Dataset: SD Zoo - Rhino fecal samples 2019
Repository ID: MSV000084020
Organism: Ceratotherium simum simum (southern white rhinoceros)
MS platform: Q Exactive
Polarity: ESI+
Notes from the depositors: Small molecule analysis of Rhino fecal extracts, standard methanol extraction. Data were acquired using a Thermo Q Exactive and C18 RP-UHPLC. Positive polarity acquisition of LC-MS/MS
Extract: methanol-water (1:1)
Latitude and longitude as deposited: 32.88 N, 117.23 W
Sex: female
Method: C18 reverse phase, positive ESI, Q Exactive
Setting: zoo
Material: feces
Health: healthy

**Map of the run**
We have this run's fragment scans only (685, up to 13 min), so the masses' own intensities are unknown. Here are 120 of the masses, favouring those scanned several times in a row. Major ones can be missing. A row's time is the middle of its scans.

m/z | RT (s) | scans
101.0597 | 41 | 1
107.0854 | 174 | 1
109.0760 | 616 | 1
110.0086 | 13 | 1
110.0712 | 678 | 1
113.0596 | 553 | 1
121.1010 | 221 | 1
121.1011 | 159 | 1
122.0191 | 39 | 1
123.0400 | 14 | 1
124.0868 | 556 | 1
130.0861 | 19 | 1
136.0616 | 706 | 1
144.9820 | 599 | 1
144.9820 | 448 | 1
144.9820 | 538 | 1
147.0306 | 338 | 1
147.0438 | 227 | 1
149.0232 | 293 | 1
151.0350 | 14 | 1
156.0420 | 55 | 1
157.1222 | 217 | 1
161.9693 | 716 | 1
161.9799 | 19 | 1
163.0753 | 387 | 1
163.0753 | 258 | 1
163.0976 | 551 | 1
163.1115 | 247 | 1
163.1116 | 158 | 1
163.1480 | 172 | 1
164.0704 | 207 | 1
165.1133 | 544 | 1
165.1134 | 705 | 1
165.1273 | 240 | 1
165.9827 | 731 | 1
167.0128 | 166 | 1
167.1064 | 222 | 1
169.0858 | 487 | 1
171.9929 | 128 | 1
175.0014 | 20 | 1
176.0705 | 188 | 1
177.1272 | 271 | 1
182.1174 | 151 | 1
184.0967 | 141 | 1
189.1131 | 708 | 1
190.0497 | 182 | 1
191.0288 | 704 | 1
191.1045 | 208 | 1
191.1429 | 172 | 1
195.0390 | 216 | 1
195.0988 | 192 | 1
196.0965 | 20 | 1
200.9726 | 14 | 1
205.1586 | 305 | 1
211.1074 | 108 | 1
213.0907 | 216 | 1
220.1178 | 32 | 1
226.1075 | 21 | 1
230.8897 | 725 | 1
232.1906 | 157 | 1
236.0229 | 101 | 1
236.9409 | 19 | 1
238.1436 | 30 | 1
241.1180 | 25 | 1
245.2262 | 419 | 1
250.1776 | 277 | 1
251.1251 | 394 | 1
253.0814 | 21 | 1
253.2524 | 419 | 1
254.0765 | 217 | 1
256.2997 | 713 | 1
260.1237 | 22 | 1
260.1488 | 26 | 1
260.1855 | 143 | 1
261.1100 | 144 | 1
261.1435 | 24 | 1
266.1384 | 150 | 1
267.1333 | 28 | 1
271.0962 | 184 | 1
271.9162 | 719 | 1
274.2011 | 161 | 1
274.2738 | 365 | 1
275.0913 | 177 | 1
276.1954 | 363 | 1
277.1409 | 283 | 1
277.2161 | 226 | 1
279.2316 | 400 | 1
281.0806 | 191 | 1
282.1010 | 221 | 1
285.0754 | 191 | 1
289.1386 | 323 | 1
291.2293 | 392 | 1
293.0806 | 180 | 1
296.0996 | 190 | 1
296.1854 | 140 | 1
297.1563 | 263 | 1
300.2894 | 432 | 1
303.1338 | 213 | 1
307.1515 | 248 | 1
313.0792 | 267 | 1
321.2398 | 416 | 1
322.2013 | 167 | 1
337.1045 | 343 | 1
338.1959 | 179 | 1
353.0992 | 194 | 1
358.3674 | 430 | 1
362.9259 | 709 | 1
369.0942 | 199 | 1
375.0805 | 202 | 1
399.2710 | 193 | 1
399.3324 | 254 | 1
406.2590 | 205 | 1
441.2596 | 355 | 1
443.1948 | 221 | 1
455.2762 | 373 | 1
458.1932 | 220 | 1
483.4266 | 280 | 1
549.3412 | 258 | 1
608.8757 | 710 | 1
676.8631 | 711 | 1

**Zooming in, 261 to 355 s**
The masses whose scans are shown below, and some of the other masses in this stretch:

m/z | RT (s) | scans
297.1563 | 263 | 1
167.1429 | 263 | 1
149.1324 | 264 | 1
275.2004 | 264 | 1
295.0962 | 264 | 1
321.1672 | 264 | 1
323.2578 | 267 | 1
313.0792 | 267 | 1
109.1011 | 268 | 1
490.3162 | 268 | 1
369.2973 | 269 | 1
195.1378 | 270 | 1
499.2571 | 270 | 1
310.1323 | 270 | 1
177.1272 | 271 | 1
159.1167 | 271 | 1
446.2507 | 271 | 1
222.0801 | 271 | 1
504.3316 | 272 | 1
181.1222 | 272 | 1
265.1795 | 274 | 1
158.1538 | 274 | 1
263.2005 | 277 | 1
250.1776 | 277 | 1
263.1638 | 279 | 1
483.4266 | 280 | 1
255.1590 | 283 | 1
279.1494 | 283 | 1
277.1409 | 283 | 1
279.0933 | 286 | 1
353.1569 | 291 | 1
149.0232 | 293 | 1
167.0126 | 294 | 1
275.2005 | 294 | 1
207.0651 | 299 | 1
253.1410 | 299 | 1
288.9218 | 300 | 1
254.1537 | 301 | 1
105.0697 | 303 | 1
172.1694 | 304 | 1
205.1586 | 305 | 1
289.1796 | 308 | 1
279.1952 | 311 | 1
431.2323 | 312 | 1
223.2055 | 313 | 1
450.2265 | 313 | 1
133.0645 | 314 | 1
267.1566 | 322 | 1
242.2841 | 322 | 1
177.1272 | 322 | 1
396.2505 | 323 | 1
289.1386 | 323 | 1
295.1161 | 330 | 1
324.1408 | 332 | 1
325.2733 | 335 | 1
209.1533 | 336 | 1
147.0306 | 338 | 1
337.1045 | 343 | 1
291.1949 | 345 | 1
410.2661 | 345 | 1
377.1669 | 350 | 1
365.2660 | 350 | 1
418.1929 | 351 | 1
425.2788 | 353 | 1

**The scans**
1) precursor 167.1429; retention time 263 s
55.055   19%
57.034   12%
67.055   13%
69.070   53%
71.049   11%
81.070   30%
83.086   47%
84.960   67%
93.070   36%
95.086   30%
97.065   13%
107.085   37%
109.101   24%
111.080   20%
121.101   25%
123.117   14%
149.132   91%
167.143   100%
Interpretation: Ion formula C11H19O+; adduct and structure open. Estimated probability 1.00.
Peak formulas, by exact mass: 55.055: C4H7+ loss of C7H12O; 57.034: C3H5O+ loss of C8H14; 67.055: C5H7+ loss of C6H12O; 69.070: C5H9+ loss of C6H10O; 71.049: C4H7O+ loss of C7H12; 81.070: C6H9+ loss of C5H10O; 83.086: C6H11+ loss of C5H8O; 93.070: C7H9+ loss of C4H10O; 95.086: C7H11+ loss of C4H8O; 97.065: C6H9O+ loss of C5H10; 107.085: C8H11+ loss of C3H8O; 109.101: C8H13+ loss of C3H6O; 111.080: C7H11O+ loss of C4H8; 121.101: C9H13+ loss of C2H6O; 123.117: C9H15+ loss of C2H4O; 149.132: C11H17+ loss of H2O; 167.143: C11H19O+ (precursor)

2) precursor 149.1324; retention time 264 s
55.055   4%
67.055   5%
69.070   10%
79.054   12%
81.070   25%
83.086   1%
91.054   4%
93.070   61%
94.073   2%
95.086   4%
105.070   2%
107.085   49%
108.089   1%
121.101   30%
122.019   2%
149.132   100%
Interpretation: Ion formula C11H17+; adduct and structure open. Estimated probability 1.00.
Peak formulas, by exact mass: 55.055: C4H7+ loss of C7H10; 67.055: C5H7+ loss of C6H10; 69.070: C5H9+ loss of C6H8; 79.054: C6H7+ loss of C5H10; 81.070: C6H9+ loss of C5H8; 91.054: C7H7+ loss of C4H10; 93.070: C7H9+ loss of C4H8; 95.086: C7H11+ loss of C4H6; 107.085: C8H11+ loss of C3H6; 121.101: C9H13+ loss of C2H4; 149.132: C11H17+ (precursor)

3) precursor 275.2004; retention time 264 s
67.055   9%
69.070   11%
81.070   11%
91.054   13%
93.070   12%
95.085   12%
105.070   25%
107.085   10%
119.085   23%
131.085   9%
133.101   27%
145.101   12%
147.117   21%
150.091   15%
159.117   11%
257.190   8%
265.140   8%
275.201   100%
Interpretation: Ion formula C18H27O2+; adduct and structure open. Estimated probability 1.00.
Peak formulas, by exact mass: 67.055: C5H7+; 69.070: C5H9+; 81.070: C6H9+ loss of C12H18O2; 91.054: C7H7+ loss of C11H20O2; 93.070: C7H9+ loss of C11H18O2; 95.085: C7H11+ loss of C11H16O2; 105.070: C8H9+ loss of C10H18O2; 107.085: C8H11+ loss of C10H16O2; 119.085: C9H11+ loss of C9H16O2; 131.085: C10H11+ loss of C8H16O2; 133.101: C10H13+ loss of C8H14O2; 145.101: C11H13+ loss of C7H14O2; 147.117: C11H15+ loss of C7H12O2; 159.117: C12H15+ loss of C6H12O2; 257.190: C18H25O+ loss of H2O; 275.201: C18H27O2+ (precursor)

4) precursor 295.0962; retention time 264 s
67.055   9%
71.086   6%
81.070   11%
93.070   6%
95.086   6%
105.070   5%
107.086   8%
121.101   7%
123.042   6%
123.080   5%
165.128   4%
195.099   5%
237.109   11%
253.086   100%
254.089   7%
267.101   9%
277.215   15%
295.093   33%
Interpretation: Ion formula C18H15O4+; adduct and structure open. Estimated probability 0.92.
Peak formulas, by exact mass: 67.055: C5H7+; 81.070: C6H9+; 93.070: C7H9+; 105.070: C8H9+ loss of C10H6O4; 253.086: C16H13O3+ loss of C2H2O; 267.101: C17H15O3+ loss of CO

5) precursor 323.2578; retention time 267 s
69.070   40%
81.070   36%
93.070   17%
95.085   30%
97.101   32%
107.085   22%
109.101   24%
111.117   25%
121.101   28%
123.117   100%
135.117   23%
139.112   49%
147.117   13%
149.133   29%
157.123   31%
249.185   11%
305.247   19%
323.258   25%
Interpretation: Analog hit: FA 18:1 | [M+H-H2O]+ | delta +58.0055 | +C2H2O2. Ion formula C20H35O3+. Treat the relationship as a lead only.
Peak formulas, by exact mass: 69.070: C5H9+; 81.070: C6H9+; 93.070: C7H9+; 95.085: C7H11+; 97.101: C7H13+; 107.085: C8H11+; 109.101: C8H13+; 111.117: C8H15+; 121.101: C9H13+; 123.117: C9H15+; 135.117: C10H15+ loss of C10H20O3; 139.112: C9H15O+ loss of C11H20O2; 149.133: C11H17+ loss of C9H18O3; 249.185: C16H25O2+ loss of C4H10O; 305.247: C20H33O2+ loss of H2O; 323.258: C20H35O3+ (precursor)

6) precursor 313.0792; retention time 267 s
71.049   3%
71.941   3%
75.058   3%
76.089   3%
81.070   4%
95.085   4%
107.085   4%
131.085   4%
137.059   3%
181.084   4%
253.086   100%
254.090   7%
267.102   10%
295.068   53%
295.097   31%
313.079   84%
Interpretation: Best ion formula, uncertain: C14H12F3N2O3+.

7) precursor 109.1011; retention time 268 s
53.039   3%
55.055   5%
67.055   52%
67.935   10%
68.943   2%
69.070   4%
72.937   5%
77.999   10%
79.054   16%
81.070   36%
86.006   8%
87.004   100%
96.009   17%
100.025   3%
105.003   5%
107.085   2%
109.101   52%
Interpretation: Ion formula C8H13+; adduct and structure open.

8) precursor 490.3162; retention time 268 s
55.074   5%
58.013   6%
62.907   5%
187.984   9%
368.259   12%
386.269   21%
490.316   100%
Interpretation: Best ion formula, uncertain: C28H44NO6+. This scan alone may not settle the call. Estimated probability 0.86.
Peak formulas, by exact mass: 368.259: C24H34NO2+ loss of C4H10O4; 386.269: C24H36NO3+ loss of C4H8O3; 490.316: C28H44NO6+ (precursor)

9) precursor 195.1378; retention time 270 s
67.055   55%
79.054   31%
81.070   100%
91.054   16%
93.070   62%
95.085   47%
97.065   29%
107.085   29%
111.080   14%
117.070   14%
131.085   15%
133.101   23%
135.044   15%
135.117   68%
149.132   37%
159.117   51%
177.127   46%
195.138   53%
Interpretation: Ion formula C12H19O2+; adduct and structure open. Estimated probability 1.00.
Peak formulas, by exact mass: 67.055: C5H7+ loss of C7H12O2; 79.054: C6H7+ loss of C6H12O2; 81.070: C6H9+ loss of C6H10O2; 91.054: C7H7+ loss of C5H12O2; 93.070: C7H9+ loss of C5H10O2; 95.085: C7H11+ loss of C5H8O2; 97.065: C6H9O+ loss of C6H10O; 107.085: C8H11+ loss of C4H8O2; 111.080: C7H11O+ loss of C5H8O; 117.070: C9H9+; 131.085: C10H11+; 133.101: C10H13+ loss of C2H6O2; 135.117: C10H15+ loss of C2H4O2; 149.132: C11H17+ loss of CH2O2; 159.117: C12H15+ loss of 2 H2O; 177.127: C12H17O+ loss of H2O; 195.138: C12H19O2+ (precursor)

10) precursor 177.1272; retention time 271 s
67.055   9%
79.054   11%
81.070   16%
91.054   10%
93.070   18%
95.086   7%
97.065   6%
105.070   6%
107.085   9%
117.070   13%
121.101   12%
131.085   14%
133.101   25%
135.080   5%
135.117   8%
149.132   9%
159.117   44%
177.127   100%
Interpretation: Ion formula C12H17O+; adduct and structure open. Estimated probability 1.00.
Peak formulas, by exact mass: 67.055: C5H7+ loss of C7H10O; 79.054: C6H7+ loss of C6H10O; 81.070: C6H9+ loss of C6H8O; 91.054: C7H7+ loss of C5H10O; 93.070: C7H9+ loss of C5H8O; 95.086: C7H11+ loss of C5H6O; 97.065: C6H9O+ loss of C6H8; 105.070: C8H9+ loss of C4H8O; 107.085: C8H11+ loss of C4H6O; 117.070: C9H9+ loss of C3H8O; 121.101: C9H13+ loss of C3H4O; 131.085: C10H11+ loss of C2H6O; 133.101: C10H13+ loss of C2H4O; 135.080: C9H11O+ loss of C3H6; 135.117: C10H15+ loss of C2H2O; 149.132: C11H17+ loss of CO; 159.117: C12H15+ loss of H2O; 177.127: C12H17O+ (precursor)

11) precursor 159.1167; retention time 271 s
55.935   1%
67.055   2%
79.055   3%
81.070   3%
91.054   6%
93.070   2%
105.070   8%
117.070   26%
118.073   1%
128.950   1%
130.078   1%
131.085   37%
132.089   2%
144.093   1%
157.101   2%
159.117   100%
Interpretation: Ion formula C12H15+; adduct and structure open. Estimated probability 1.00.
Peak formulas, by exact mass: 67.055: C5H7+ loss of C7H8; 79.055: C6H7+ loss of C6H8; 81.070: C6H9+ loss of C6H6; 91.054: C7H7+ loss of C5H8; 93.070: C7H9+ loss of C5H6; 105.070: C8H9+ loss of C4H6; 117.070: C9H9+ loss of C3H6; 131.085: C10H11+ loss of C2H4; 159.117: C12H15+ (precursor)

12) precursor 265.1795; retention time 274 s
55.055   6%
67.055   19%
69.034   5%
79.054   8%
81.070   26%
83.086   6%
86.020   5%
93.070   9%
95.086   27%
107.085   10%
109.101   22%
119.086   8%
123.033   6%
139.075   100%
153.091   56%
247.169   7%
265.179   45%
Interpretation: Ion formula C16H25O3+; adduct and structure open. Estimated probability 1.00.
Peak formulas, by exact mass: 55.055: C4H7+; 67.055: C5H7+ loss of C11H18O3; 69.034: C4H5O+ loss of C12H20O2; 79.054: C6H7+ loss of C10H18O3; 81.070: C6H9+ loss of C10H16O3; 83.086: C6H11+ loss of C10H14O3; 93.070: C7H9+ loss of C9H16O3; 95.086: C7H11+ loss of C9H14O3; 107.085: C8H11+ loss of C8H14O3; 109.101: C8H13+ loss of C8H12O3; 119.086: C9H11+ loss of C7H14O3; 139.075: C8H11O2+ loss of C8H14O; 153.091: C9H13O2+ loss of C7H12O; 247.169: C16H23O2+ loss of H2O; 265.179: C16H25O3+ (precursor)

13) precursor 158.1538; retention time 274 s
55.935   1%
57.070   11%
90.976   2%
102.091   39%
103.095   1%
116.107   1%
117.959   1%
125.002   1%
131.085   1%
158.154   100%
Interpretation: Ion C9H20NO+, likely [M+H]+ of C9H19NO; structure open. Estimated probability 0.97.
Peak formulas, by exact mass: 57.070: C4H9+ loss of C5H11NO; 102.091: C5H12NO+ loss of C4H8; 158.154: C9H20NO+ (precursor)

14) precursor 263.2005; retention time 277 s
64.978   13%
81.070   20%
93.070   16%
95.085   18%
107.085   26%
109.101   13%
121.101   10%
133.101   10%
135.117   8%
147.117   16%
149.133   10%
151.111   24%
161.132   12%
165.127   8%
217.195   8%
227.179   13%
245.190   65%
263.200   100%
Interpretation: Ion formula C17H27O2+; adduct and structure open. Estimated probability 1.00.
Peak formulas, by exact mass: 81.070: C6H9+ loss of C11H18O2; 93.070: C7H9+ loss of C10H18O2; 95.085: C7H11+ loss of C10H16O2; 107.085: C8H11+ loss of C9H16O2; 109.101: C8H13+ loss of C9H14O2; 121.101: C9H13+ loss of C8H14O2; 133.101: C10H13+ loss of C7H14O2; 135.117: C10H15+ loss of C7H12O2; 147.117: C11H15+ loss of C6H12O2; 149.133: C11H17+ loss of C6H10O2; 151.111: C10H15O+ loss of C7H12O; 161.132: C12H17+ loss of C5H10O2; 165.127: C11H17O+ loss of C6H10O; 217.195: C16H25+ loss of CH2O2; 227.179: C17H23+ loss of 2 H2O; 245.190: C17H25O+ loss of H2O; 263.200: C17H27O2+ (precursor)

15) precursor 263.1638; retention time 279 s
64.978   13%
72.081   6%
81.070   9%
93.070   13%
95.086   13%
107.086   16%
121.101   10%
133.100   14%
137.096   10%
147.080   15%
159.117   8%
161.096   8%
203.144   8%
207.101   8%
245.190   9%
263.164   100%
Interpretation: Ion formula C16H23O3+; adduct and structure open. Estimated probability 1.00.
Peak formulas, by exact mass: 81.070: C6H9+ loss of C10H14O3; 93.070: C7H9+ loss of C9H14O3; 95.086: C7H11+ loss of C9H12O3; 107.086: C8H11+ loss of C8H12O3; 121.101: C9H13+ loss of C7H10O3; 133.100: C10H13+ loss of C6H10O3; 137.096: C9H13O+ loss of C7H10O2; 147.080: C10H11O+ loss of C6H12O2; 159.117: C12H15+ loss of C4H8O3; 161.096: C11H13O+ loss of C5H10O2; 203.144: C14H19O+ loss of C2H4O2; 207.101: C12H15O3+ loss of C4H8; 263.164: C16H23O3+ (precursor)

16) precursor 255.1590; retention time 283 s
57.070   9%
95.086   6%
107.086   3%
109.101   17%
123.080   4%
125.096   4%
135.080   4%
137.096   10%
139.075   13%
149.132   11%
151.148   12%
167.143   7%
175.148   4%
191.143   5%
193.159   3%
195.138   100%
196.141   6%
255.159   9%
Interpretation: Ion C14H23O4+, likely [M+H]+ of C14H22O4; structure open. Estimated probability 0.91.
Peak formulas, by exact mass: 57.070: C4H9+ loss of C10H14O4; 95.086: C7H11+ loss of C7H12O4; 109.101: C8H13+ loss of C6H10O4; 125.096: C8H13O+ loss of C6H10O3; 135.080: C9H11O+ loss of C5H12O3; 137.096: C9H13O+ loss of C5H10O3; 139.075: C8H11O2+ loss of C6H12O2; 149.132: C11H17+ loss of C3H6O4; 151.148: C11H19+ loss of C3H4O4; 167.143: C11H19O+ loss of C3H4O3; 191.143: C13H19O+ loss of CH2O2 + H2O; 195.138: C12H19O2+ loss of C2H4O2; 255.159: C14H23O4+ (precursor)

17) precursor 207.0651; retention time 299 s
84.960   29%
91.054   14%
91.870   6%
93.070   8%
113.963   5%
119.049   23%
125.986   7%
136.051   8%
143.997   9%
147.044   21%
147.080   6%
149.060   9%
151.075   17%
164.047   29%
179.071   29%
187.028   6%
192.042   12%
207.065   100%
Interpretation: Ion C11H11O4+, likely [M+H]+ of C11H10O4; structure open. Estimated probability 0.94.
Peak formulas, by exact mass: 91.054: C7H7+ loss of C4H4O4; 93.070: C7H9+ loss of C4H2O4; 119.049: C8H7O+ loss of C3H4O3; 147.044: C9H7O2+ loss of C2H4O2; 149.060: C9H9O2+ loss of C2H2O2; 151.075: C9H11O2+ loss of C2O2; 164.047: C9H8O3+•; 179.071: C10H11O3+ loss of CO; 192.042: C10H8O4+•; 207.065: C11H11O4+ (precursor)

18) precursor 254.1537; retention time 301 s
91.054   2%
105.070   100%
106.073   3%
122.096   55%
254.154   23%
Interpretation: Ion C17H20NO+, likely [M+H]+ of C17H19NO; structure open. Estimated probability 1.00.
Peak formulas, by exact mass: 105.070: C8H9+ loss of C9H11NO; 122.096: C8H12N+ loss of C9H8O; 254.154: C17H20NO+ (precursor)

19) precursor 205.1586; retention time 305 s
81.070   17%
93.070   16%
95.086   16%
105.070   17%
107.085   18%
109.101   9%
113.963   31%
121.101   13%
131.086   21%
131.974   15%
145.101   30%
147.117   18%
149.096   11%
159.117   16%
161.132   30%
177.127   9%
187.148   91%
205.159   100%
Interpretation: Ion formula C14H21O+; adduct and structure open. Estimated probability 1.00.
Peak formulas, by exact mass: 81.070: C6H9+ loss of C8H12O; 93.070: C7H9+ loss of C7H12O; 95.086: C7H11+ loss of C7H10O; 105.070: C8H9+ loss of C6H12O; 107.085: C8H11+ loss of C6H10O; 109.101: C8H13+ loss of C6H8O; 121.101: C9H13+ loss of C5H8O; 131.086: C10H11+ loss of C4H10O; 145.101: C11H13+ loss of C3H8O; 147.117: C11H15+ loss of C3H6O; 149.096: C10H13O+ loss of C4H8; 159.117: C12H15+ loss of C2H6O; 161.132: C12H17+ loss of C2H4O; 177.127: C12H17O+ loss of C2H4; 187.148: C14H19+ loss of H2O; 205.159: C14H21O+ (precursor)

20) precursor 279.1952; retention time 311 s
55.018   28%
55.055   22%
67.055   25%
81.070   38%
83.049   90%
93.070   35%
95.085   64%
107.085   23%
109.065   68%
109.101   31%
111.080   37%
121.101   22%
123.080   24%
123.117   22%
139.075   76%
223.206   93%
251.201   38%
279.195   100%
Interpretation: Ion formula C17H27O3+; adduct and structure open. Estimated probability 0.99.
Peak formulas, by exact mass: 55.018: C3H3O+; 55.055: C4H7+; 67.055: C5H7+; 81.070: C6H9+ loss of C11H18O3; 83.049: C5H7O+ loss of C12H20O2; 93.070: C7H9+ loss of C10H18O3; 95.085: C7H11+ loss of C10H16O3; 107.085: C8H11+ loss of C9H16O3; 109.065: C7H9O+ loss of C10H18O2; 109.101: C8H13+ loss of C9H14O3; 111.080: C7H11O+ loss of C10H16O2; 121.101: C9H13+ loss of C8H14O3; 123.080: C8H11O+ loss of C9H16O2; 123.117: C9H15+ loss of C8H12O3; 139.075: C8H11O2+ loss of C9H16O; 223.206: C15H27O+ loss of C2O2; 251.201: C16H27O2+ loss of CO; 279.195: C17H27O3+ (precursor)

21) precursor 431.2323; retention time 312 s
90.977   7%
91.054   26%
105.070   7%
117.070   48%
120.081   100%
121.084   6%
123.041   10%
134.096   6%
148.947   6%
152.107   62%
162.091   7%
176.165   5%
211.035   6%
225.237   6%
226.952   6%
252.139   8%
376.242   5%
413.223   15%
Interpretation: Ion C27H31N2O3+, likely [M+H]+ of C27H30N2O3; structure open. Estimated probability 0.97.
Possible structures for C27H30N2O3 [M+H]+ (probability): O=C(CCc1ccccc1)NC(Cc1ccccc1)C(=O)NC(CO)Cc1ccccc1 (in silico) 0.23; not listed 0.77
Peak formulas, by exact mass: 91.054: C7H7+; 105.070: C8H9+; 117.070: C9H9+; 120.081: C8H10N+; 134.096: C9H12N+; 152.107: C9H14NO+; 162.091: C10H12NO+; 176.165: C9H22NO2+; 252.139: C17H18NO+ loss of C10H13NO2; 413.223: C27H29N2O2+ loss of H2O

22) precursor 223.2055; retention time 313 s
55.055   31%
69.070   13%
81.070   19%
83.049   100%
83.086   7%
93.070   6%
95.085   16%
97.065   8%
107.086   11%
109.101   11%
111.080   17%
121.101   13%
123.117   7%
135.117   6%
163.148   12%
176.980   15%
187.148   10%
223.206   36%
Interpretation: Ion formula C15H27O+; adduct and structure open. Estimated probability 1.00.
Peak formulas, by exact mass: 55.055: C4H7+ loss of C11H20O; 69.070: C5H9+ loss of C10H18O; 81.070: C6H9+ loss of C9H18O; 83.049: C5H7O+ loss of C10H20; 83.086: C6H11+ loss of C9H16O; 93.070: C7H9+ loss of C8H18O; 95.085: C7H11+ loss of C8H16O; 97.065: C6H9O+ loss of C9H18; 107.086: C8H11+ loss of C7H16O; 109.101: C8H13+ loss of C7H14O; 111.080: C7H11O+ loss of C8H16; 121.101: C9H13+ loss of C6H14O; 123.117: C9H15+ loss of C6H12O; 135.117: C10H15+ loss of C5H12O; 163.148: C12H19+ loss of C3H8O; 223.206: C15H27O+ (precursor)

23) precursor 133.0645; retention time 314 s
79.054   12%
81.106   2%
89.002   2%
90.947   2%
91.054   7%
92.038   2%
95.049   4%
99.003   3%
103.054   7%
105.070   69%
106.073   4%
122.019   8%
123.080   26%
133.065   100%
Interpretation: Ion formula C9H9O+; adduct and structure open. Estimated probability 1.00.
Peak formulas, by exact mass: 79.054: C6H7+ loss of C3H2O; 91.054: C7H7+ loss of C2H2O; 95.049: C6H7O+ loss of C3H2; 103.054: C8H7+ loss of CH2O; 105.070: C8H9+ loss of CO; 133.065: C9H9O+ (precursor)

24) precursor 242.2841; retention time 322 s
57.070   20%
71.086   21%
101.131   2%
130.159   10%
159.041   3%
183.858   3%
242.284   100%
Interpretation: Ion formula C16H36N+; adduct and structure open. Estimated probability 1.00.
Peak formulas, by exact mass: 57.070: C4H9+ loss of C12H27N; 71.086: C5H11+ loss of C11H25N; 130.159: C8H20N+ loss of C8H16; 242.284: C16H36N+ (precursor)

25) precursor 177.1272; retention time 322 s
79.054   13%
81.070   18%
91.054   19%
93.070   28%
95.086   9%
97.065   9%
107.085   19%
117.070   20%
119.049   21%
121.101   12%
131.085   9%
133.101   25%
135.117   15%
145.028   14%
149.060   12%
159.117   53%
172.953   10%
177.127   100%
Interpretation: Ion formula C12H17O+; adduct and structure open. Estimated probability 1.00.
Peak formulas, by exact mass: 79.054: C6H7+ loss of C6H10O; 81.070: C6H9+ loss of C6H8O; 91.054: C7H7+ loss of C5H10O; 93.070: C7H9+ loss of C5H8O; 95.086: C7H11+ loss of C5H6O; 97.065: C6H9O+ loss of C6H8; 107.085: C8H11+ loss of C4H6O; 117.070: C9H9+ loss of C3H8O; 119.049: C8H7O+ loss of C4H10; 121.101: C9H13+ loss of C3H4O; 131.085: C10H11+ loss of C2H6O; 133.101: C10H13+ loss of C2H4O; 135.117: C10H15+ loss of C2H2O; 159.117: C12H15+ loss of H2O; 177.127: C12H17O+ (precursor)

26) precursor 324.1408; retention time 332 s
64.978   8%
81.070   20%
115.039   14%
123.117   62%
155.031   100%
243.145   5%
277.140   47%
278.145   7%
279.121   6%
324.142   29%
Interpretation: Ion C14H23NNaO6+, likely [M+Na]+ of C14H23NO6; structure open. Estimated probability 0.97.
Peak formulas, by exact mass: 81.070: C6H9+; 115.039: C5H7O3+; 123.117: C9H15+; 155.031: C5H8NaO4+ loss of C9H15NO2; 279.121: C13H20NaO5+ loss of CH3NO; 324.142: C14H23NNaO6+ (precursor)

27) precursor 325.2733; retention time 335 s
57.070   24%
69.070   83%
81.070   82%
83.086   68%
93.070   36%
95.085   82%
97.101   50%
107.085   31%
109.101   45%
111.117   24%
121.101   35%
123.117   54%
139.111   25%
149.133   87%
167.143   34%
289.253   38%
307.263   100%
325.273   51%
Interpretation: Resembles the [M+H]+ spectrum of FA 16:1 (m/z 255.2319); the precursor differs by +C4H6O. So [M+H]+ of C20H36O3. The link is tentative.
Peak formulas, by exact mass: 57.070: C4H9+; 69.070: C5H9+; 81.070: C6H9+; 83.086: C6H11+; 93.070: C7H9+; 95.085: C7H11+; 97.101: C7H13+; 107.085: C8H11+; 109.101: C8H13+; 111.117: C8H15+; 121.101: C9H13+; 123.117: C9H15+; 139.111: C9H15O+ loss of C11H22O2; 149.133: C11H17+ loss of C9H20O3; 167.143: C11H19O+ loss of C9H18O2; 289.253: C20H33O+ loss of 2 H2O; 307.263: C20H35O2+ loss of H2O; 325.273: C20H37O3+ (precursor)

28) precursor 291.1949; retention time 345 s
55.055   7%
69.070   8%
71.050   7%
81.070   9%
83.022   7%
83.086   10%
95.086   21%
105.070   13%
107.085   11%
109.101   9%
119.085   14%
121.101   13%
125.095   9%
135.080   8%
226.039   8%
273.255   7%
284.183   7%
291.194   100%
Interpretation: Ion formula C18H27O3+; adduct and structure open. Estimated probability 0.95.
Peak formulas, by exact mass: 55.055: C4H7+; 69.070: C5H9+; 71.050: C4H7O+; 81.070: C6H9+; 83.086: C6H11+; 95.086: C7H11+ loss of C11H16O3; 105.070: C8H9+ loss of C10H18O3; 107.085: C8H11+ loss of C10H16O3; 109.101: C8H13+ loss of C10H14O3; 119.085: C9H11+ loss of C9H16O3; 121.101: C9H13+ loss of C9H14O3; 125.095: C8H13O+ loss of C10H14O2; 135.080: C9H11O+ loss of C9H16O2; 291.194: C18H27O3+ (precursor)

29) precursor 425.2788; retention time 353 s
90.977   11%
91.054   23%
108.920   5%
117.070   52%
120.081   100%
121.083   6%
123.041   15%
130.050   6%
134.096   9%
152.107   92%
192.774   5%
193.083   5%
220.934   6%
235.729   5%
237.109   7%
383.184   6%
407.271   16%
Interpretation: Ion C26H37N2O3+, likely [M+H]+ of C26H36N2O3; structure open. Estimated probability 0.98.
Possible structures for C26H36N2O3 [M+H]+ (probability): CCCCCCCC(=O)NC(Cc1ccccc1)C(=O)NC(CO)Cc1ccccc1 (in silico) 0.20; not listed 0.80
Peak formulas, by exact mass: 91.054: C7H7+; 117.070: C9H9+; 120.081: C8H10N+; 130.050: C5H8NO3+; 134.096: C9H12N+; 152.107: C9H14NO+

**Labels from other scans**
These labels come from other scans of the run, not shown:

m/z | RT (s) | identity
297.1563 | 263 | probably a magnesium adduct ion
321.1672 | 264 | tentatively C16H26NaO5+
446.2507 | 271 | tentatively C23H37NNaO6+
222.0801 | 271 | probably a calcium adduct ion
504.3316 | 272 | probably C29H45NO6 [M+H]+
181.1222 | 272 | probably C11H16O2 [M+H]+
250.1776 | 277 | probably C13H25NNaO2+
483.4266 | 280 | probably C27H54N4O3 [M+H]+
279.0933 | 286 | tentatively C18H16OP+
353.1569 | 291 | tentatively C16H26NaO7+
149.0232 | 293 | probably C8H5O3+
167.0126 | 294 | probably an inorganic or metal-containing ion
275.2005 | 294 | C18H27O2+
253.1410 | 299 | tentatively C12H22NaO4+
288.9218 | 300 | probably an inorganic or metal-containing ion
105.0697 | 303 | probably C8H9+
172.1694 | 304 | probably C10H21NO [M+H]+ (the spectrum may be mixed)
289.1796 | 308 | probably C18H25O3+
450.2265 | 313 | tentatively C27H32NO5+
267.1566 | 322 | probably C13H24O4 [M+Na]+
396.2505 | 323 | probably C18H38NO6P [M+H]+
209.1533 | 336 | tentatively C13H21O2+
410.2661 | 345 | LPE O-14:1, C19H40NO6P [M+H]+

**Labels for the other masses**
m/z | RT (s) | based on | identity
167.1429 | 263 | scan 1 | C11H19O+
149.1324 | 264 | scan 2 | C11H17+
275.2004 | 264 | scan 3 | C18H27O2+
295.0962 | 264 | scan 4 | C18H15O4+
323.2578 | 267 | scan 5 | C20H35O3+
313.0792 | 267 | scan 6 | tentatively C14H12F3N2O3+
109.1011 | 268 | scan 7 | probably C8H13+
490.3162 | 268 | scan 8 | tentatively C28H44NO6+
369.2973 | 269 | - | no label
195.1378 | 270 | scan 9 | C12H19O2+
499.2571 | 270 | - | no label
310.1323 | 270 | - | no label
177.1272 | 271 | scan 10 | C12H17O+
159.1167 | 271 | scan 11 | C12H15+
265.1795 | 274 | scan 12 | C16H25O3+
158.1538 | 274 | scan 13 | probably C9H19NO [M+H]+
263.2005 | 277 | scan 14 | C17H27O2+
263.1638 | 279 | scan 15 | C16H23O3+
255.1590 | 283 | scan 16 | probably C14H22O4 [M+H]+
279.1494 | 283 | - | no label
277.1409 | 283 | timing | probably [M+Na]+ of the molecule that gives 255.1590 (C14H22O4)
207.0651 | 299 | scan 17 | probably C11H10O4 [M+H]+
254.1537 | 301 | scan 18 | probably C17H19NO [M+H]+
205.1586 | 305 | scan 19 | C14H21O+
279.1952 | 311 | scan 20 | C17H27O3+
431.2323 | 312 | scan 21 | probably C27H30N2O3 [M+H]+
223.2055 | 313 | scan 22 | C15H27O+
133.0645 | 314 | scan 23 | C9H9O+
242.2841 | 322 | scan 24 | C16H36N+
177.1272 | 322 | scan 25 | C12H17O+
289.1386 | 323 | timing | probably [M+2Na-H]+ of the molecule that gives 267.1566 (C13H24O4)
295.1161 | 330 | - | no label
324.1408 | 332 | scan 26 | probably C14H23NO6 [M+Na]+
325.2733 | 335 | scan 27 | probably C20H36O3 [M+H]+
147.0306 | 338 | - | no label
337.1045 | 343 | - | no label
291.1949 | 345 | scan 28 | C18H27O3+
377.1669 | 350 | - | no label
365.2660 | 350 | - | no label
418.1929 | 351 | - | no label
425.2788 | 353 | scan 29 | probably C26H36N2O3 [M+H]+

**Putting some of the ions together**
- At 283 s, 2 masses probably come from one molecule, C14H22O4: 255.1590 [M+H]+ and 277.1409 [M+Na]+.
- At 322 s, 2 masses probably come from one molecule, C13H24O4: 267.1566 [M+Na]+ and 289.1386 [M+2Na-H]+.